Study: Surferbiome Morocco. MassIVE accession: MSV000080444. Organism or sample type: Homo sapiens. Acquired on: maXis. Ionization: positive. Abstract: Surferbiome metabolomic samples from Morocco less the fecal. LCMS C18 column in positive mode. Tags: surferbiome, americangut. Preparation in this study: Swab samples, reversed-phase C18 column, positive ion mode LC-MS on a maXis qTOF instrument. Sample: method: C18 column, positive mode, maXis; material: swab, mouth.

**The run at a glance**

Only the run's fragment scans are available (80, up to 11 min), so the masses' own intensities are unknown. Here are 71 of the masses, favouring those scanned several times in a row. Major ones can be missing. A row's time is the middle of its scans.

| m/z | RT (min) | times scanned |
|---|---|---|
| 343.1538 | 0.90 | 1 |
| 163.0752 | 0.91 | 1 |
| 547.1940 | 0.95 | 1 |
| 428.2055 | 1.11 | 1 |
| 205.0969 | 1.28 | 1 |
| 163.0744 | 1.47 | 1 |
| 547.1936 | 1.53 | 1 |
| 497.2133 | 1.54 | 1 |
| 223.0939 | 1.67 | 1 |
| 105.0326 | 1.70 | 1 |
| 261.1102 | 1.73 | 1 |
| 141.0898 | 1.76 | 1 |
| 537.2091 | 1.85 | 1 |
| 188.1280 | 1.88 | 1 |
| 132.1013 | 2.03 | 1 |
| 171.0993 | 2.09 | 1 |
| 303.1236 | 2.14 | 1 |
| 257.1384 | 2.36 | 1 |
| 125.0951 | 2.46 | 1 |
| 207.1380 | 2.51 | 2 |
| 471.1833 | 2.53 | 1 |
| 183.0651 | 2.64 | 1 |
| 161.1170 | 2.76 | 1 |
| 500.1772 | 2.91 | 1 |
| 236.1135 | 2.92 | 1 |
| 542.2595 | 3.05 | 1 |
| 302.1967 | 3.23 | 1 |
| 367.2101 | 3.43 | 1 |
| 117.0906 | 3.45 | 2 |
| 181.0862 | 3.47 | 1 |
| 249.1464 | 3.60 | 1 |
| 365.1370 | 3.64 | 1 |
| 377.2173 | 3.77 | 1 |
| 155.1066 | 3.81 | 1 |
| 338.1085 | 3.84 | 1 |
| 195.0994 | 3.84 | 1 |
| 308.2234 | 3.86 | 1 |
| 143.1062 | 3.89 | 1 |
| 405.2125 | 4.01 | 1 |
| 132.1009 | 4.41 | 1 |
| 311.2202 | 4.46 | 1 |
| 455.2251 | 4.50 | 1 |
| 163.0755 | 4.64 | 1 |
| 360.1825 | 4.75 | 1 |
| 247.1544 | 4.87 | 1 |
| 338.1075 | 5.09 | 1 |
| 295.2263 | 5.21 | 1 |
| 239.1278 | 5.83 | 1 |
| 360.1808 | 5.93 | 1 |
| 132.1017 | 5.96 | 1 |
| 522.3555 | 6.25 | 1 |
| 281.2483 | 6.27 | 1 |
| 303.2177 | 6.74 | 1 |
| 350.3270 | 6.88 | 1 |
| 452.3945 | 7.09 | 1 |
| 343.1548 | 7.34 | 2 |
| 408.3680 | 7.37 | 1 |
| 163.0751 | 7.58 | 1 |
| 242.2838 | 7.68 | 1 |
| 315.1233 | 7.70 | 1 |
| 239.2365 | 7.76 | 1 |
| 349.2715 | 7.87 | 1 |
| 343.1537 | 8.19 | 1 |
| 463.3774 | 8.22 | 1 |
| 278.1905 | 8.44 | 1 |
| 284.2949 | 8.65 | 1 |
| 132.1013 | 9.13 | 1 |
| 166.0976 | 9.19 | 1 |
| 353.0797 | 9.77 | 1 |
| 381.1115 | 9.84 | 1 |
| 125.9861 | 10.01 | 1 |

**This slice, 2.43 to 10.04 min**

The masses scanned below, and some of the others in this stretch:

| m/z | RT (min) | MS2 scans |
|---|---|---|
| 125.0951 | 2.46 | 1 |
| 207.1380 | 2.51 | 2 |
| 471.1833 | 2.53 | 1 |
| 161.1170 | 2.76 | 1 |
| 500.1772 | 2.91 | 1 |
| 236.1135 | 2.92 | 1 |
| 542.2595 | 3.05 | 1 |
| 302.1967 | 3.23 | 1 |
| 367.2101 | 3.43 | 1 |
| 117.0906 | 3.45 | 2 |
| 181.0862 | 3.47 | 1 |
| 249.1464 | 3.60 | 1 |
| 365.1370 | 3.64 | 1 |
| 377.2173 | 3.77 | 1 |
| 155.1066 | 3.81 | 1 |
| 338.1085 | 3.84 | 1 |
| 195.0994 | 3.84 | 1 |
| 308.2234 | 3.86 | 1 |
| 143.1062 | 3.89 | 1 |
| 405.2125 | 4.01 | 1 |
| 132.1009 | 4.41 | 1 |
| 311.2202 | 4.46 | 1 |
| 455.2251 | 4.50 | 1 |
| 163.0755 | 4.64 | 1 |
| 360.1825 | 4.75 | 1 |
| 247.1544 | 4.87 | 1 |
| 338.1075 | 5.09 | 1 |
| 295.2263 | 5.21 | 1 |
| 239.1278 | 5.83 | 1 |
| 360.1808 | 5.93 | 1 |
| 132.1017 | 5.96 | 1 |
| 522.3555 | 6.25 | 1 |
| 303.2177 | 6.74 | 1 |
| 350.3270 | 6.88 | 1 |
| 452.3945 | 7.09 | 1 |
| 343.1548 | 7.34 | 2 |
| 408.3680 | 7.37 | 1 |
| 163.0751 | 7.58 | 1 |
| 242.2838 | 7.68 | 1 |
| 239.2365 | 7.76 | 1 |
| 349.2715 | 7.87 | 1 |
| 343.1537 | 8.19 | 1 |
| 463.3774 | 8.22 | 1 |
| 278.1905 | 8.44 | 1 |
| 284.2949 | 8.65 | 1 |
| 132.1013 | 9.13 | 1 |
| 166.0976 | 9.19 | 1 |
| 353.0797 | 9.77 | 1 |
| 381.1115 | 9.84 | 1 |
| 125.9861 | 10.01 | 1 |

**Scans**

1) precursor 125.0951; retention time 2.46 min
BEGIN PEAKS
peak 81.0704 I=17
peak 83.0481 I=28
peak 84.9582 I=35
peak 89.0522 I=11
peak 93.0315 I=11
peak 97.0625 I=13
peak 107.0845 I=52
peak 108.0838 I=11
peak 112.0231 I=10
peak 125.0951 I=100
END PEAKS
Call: Best ion formula, uncertain: C6H14NaO+.

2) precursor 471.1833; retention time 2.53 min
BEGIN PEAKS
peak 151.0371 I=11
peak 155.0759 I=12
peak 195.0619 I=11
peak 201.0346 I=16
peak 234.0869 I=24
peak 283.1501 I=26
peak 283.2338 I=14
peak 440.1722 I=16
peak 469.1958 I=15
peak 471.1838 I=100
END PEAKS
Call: Best ion formula, uncertain: C20H32NaO11+. The call may need more than this one scan.

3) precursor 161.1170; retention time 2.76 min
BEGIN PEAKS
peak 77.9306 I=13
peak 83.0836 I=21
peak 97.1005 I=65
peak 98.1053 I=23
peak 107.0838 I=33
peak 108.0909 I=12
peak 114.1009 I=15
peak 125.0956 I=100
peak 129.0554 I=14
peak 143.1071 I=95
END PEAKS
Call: Best ion formula, uncertain: C8H17O3+. This scan alone may not settle the call. Confidence 0.83.
Fragment ions: 143.1071 = C8H15O2+ (loss of H2O) | 125.0956 = C8H13O+ (loss of 2 H2O) | 97.1005 = C7H13+ (loss of CH2O2 + H2O)

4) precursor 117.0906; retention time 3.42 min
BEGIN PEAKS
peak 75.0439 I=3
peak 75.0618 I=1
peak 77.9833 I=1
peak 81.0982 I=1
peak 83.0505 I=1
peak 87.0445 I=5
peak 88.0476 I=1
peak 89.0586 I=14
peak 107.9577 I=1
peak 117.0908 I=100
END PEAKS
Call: Ion formula C6H13O2+; adduct and structure open. This scan alone may not settle the call.

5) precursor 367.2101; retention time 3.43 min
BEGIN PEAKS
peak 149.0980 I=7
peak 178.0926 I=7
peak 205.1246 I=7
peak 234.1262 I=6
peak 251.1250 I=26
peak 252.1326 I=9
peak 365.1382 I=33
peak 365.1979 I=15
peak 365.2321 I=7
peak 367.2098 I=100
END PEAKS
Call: Best ion formula, uncertain: C18H32NaO6+. This ion alone may not settle the call.

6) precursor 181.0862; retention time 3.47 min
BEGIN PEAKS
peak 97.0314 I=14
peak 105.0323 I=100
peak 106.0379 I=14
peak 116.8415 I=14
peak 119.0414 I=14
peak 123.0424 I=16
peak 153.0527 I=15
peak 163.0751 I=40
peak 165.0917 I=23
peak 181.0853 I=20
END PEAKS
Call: Best ion formula, uncertain: C10H13O3+. This ion alone may not settle the call.

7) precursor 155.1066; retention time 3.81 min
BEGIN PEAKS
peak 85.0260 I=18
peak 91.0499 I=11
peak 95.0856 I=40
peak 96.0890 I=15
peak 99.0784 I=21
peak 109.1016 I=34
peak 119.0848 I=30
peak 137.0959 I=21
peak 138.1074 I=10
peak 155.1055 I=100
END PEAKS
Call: Losses from the precursor: H2O to 137.0959, 2 H2O to 119.0848, CH2O2 to 109.1016, C2H4O2 to 95.0856. No formula scored well. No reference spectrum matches.

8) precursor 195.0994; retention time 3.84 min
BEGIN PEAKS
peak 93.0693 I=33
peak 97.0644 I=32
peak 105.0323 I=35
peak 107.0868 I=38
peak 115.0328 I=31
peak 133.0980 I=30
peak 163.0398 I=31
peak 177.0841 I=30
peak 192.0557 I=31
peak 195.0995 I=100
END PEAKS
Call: Best ion formula, uncertain: C9H16NaO3+. This ion alone may not settle the call.

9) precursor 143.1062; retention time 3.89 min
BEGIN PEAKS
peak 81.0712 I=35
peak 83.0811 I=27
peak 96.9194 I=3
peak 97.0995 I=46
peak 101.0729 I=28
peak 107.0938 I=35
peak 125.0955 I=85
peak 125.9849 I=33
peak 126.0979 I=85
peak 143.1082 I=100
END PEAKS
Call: Best ion formula, uncertain: C8H15O2+. This scan alone may not settle the call.

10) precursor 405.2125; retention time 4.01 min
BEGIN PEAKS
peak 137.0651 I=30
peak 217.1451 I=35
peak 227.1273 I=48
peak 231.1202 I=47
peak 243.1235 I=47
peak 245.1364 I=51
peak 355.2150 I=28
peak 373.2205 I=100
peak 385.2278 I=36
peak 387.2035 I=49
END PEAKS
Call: Best ion formula, uncertain: C19H33O9+. This scan alone may not settle the call.

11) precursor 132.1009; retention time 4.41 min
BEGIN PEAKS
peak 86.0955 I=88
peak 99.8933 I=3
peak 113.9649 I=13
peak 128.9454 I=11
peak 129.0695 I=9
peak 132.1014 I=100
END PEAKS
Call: Losses from the precursor: CH2O2 to 86.0955. Low-mass fragments fit 86.0955 C5H12N+. Often a marker: 86.0955 (leucine or isoleucine immonium); isomers are possible. No formula scored well. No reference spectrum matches.

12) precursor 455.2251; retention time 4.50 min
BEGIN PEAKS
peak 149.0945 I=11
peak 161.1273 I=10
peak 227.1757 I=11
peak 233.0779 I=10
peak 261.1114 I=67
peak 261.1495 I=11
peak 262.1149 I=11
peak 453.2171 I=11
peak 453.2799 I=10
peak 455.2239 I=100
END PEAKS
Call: Best ion formula, uncertain: C21H36NaO9+. This ion alone may not settle the call.

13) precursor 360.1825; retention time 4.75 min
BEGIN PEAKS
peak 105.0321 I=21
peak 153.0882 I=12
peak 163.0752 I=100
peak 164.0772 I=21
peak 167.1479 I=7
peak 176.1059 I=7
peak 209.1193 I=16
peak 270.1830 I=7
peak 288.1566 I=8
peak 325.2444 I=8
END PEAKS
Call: [M+NH4]+ of C20H22O5; a weak lead is Di(propylene glycol) dibenzoate, CC(COCC(C)OC(=O)c1ccccc1)OC(=O)c1ccccc1 or something close to it. This scan alone may not settle the call. Confidence 0.58.
Ranked candidates for C20H22O5 [M+NH4]+: Di(propylene glycol) dibenzoate, CC(COCC(C)OC(=O)c1ccccc1)OC(=O)c1ccccc1 0.26 | 2-(2-benzoyloxypropoxy)propyl benzoate, CC(COC(=O)c1ccccc1)OCC(C)OC(=O)c1ccccc1 0.09 | 2-(1-benzoyloxypropan-2-yloxy)propyl benzoate, CC(COC(=O)c1ccccc1)OC(C)COC(=O)c1ccccc1 0.08 | 3-(3-benzoyloxypropoxy)propyl benzoate, O=C(OCCCOCCCOC(=O)c1ccccc1)c1ccccc1 0.06 | not listed 0.51
Fragment ions: 209.1193 = C12H17O3+ | 163.0752 = C10H11O2+

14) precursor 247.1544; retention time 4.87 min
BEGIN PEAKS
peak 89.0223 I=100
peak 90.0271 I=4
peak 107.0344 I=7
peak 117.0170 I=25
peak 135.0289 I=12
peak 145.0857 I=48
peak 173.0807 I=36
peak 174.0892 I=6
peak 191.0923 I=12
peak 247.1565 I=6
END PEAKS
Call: Ion formula C12H23O5+; adduct and structure open. This scan alone may not settle the call.

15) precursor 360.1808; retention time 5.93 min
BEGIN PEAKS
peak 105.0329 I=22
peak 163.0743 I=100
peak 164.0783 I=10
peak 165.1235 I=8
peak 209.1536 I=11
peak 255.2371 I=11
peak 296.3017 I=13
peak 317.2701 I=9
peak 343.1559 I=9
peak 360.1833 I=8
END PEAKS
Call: Best ion formula, uncertain: C20H26NO5+. This scan alone may not settle the call.

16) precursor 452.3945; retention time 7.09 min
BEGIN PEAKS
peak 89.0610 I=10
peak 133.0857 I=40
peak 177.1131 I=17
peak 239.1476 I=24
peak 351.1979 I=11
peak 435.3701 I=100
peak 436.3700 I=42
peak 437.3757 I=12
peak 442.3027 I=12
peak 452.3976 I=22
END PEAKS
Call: Losses from the precursor: NH3 to 435.3701. Low-mass fragments fit 89.0610 C4H9O2+. No formula scored well. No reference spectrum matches.

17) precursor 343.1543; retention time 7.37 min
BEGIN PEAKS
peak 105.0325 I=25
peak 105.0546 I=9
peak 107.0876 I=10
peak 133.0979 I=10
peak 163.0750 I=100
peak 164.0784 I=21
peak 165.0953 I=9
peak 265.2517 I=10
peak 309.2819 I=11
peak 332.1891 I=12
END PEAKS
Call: Likely Di(propylene glycol) dibenzoate, CC(COCC(C)OC(=O)c1ccccc1)OC(=O)c1ccccc1 or a close isomer (C20H22O5, [M+H]+). Confidence 0.75.
Ranked candidates for C20H22O5 [M+H]+: Di(propylene glycol) dibenzoate, CC(COCC(C)OC(=O)c1ccccc1)OC(=O)c1ccccc1 0.43 | 3-(3-benzoyloxypropoxy)propyl benzoate, O=C(OCCCOCCCOC(=O)c1ccccc1)c1ccccc1 0.05 | 2-(2-benzoyloxypropoxy)propyl benzoate, CC(COC(=O)c1ccccc1)OCC(C)OC(=O)c1ccccc1 0.05 | not listed 0.47
Fragment ions: 163.0750 = C10H11O2+ | 107.0876 = C8H11+ | 105.0546 = C4H9O3+

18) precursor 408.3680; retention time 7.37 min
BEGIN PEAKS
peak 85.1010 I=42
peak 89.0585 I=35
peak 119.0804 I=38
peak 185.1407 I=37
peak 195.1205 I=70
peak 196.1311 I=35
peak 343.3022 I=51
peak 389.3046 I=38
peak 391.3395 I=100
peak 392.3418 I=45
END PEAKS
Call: Best ion formula, uncertain: C22H50NO5+. This scan alone may not settle the call.

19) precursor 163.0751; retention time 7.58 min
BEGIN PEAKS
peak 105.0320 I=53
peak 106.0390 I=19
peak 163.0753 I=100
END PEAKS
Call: Ion formula C10H11O2+; adduct and structure open. This scan alone may not settle the call.

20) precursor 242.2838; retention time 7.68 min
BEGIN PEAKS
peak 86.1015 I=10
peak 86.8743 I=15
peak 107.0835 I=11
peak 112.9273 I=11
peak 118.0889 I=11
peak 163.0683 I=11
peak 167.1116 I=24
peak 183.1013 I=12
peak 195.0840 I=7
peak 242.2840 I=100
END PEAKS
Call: Best ion formula, uncertain: C16H36N+. This scan alone may not settle the call.

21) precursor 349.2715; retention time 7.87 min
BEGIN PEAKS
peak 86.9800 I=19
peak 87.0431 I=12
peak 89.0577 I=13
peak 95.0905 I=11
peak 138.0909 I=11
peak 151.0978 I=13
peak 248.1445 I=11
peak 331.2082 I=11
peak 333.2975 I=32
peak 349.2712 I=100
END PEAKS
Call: Best ion formula, uncertain: C20H38NaO3+. This ion alone may not settle the call.

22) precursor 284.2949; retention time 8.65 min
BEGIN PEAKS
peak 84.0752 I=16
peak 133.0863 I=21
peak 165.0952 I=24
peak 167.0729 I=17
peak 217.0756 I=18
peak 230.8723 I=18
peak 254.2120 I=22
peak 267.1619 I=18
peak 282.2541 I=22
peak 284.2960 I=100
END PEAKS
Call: Best ion formula, uncertain: C18H38NO+. This scan alone may not settle the call. Some main peaks are unassigned, so the spectrum may be mixed.

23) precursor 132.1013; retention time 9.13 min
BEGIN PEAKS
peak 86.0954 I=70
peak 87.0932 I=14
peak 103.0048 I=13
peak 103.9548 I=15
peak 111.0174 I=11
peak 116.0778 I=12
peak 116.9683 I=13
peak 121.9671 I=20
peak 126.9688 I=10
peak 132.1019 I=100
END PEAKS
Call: Losses from the precursor: CH2O2 to 86.0954. Low-mass fragments fit 87.0932 C4H11N2+. No formula scored well. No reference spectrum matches.

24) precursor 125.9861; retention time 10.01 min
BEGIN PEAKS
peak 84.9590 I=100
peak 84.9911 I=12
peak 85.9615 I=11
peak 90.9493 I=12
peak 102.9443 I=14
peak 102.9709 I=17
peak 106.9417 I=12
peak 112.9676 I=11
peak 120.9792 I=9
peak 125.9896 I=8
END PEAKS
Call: Reads as inorganic or metal-containing ion. This scan alone may not settle the call. Confidence 0.51.

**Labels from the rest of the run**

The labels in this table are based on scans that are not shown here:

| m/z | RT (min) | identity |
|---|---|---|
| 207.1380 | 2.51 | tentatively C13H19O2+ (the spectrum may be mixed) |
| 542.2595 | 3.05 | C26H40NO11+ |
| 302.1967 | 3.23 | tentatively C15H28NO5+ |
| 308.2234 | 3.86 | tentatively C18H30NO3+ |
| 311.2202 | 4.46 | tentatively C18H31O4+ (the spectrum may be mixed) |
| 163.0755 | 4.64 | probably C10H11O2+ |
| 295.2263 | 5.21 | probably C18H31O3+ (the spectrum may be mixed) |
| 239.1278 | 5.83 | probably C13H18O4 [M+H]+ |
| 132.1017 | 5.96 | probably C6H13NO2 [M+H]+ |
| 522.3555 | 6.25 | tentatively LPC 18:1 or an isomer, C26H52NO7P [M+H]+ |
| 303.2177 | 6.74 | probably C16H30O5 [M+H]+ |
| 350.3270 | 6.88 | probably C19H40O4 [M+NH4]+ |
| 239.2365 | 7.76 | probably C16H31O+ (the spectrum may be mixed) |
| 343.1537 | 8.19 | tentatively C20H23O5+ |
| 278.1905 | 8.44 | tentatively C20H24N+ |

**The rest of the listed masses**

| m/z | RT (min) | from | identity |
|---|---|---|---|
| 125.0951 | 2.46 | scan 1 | tentatively C6H14NaO+ |
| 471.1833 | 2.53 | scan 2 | tentatively C20H32NaO11+ |
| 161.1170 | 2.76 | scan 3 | tentatively C8H17O3+ |
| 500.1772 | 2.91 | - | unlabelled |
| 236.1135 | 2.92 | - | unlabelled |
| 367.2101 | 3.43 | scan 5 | tentatively C18H32NaO6+ |
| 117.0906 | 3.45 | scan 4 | probably C6H13O2+ |
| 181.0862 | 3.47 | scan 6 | tentatively C10H13O3+ |
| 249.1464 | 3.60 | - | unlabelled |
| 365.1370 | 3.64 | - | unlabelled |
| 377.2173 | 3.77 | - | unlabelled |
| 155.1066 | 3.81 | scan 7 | unlabelled |
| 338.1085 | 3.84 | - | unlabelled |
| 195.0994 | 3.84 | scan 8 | tentatively C9H16NaO3+ |
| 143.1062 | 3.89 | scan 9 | tentatively C8H15O2+ |
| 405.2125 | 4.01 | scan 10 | tentatively C19H33O9+ |
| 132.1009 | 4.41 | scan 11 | unlabelled |
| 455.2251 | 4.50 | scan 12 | tentatively C21H36NaO9+ |
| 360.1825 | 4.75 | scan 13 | tentatively Di(propylene glycol) dibenzoate or an isomer, C20H22O5 [M+NH4]+, usually a lab contaminant |
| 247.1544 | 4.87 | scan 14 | probably C12H23O5+ |
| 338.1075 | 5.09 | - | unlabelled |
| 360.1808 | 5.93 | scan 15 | tentatively C20H26NO5+ |
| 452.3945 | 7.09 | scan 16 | unlabelled |
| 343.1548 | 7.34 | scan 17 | likely Di(propylene glycol) dibenzoate or an isomer, C20H22O5 [M+H]+, usually a lab contaminant |
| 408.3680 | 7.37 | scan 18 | tentatively C22H50NO5+ |
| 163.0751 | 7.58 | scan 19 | probably C10H11O2+ |
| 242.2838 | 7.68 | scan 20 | tentatively C16H36N+ |
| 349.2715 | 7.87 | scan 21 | tentatively C20H38NaO3+ |
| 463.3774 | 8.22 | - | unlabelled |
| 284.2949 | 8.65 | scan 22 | tentatively C18H38NO+ (the spectrum may be mixed) |
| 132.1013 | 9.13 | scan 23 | unlabelled |
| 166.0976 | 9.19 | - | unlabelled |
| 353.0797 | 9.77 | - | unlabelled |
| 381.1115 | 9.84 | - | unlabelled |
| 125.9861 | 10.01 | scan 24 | probably an inorganic or metal-containing ion |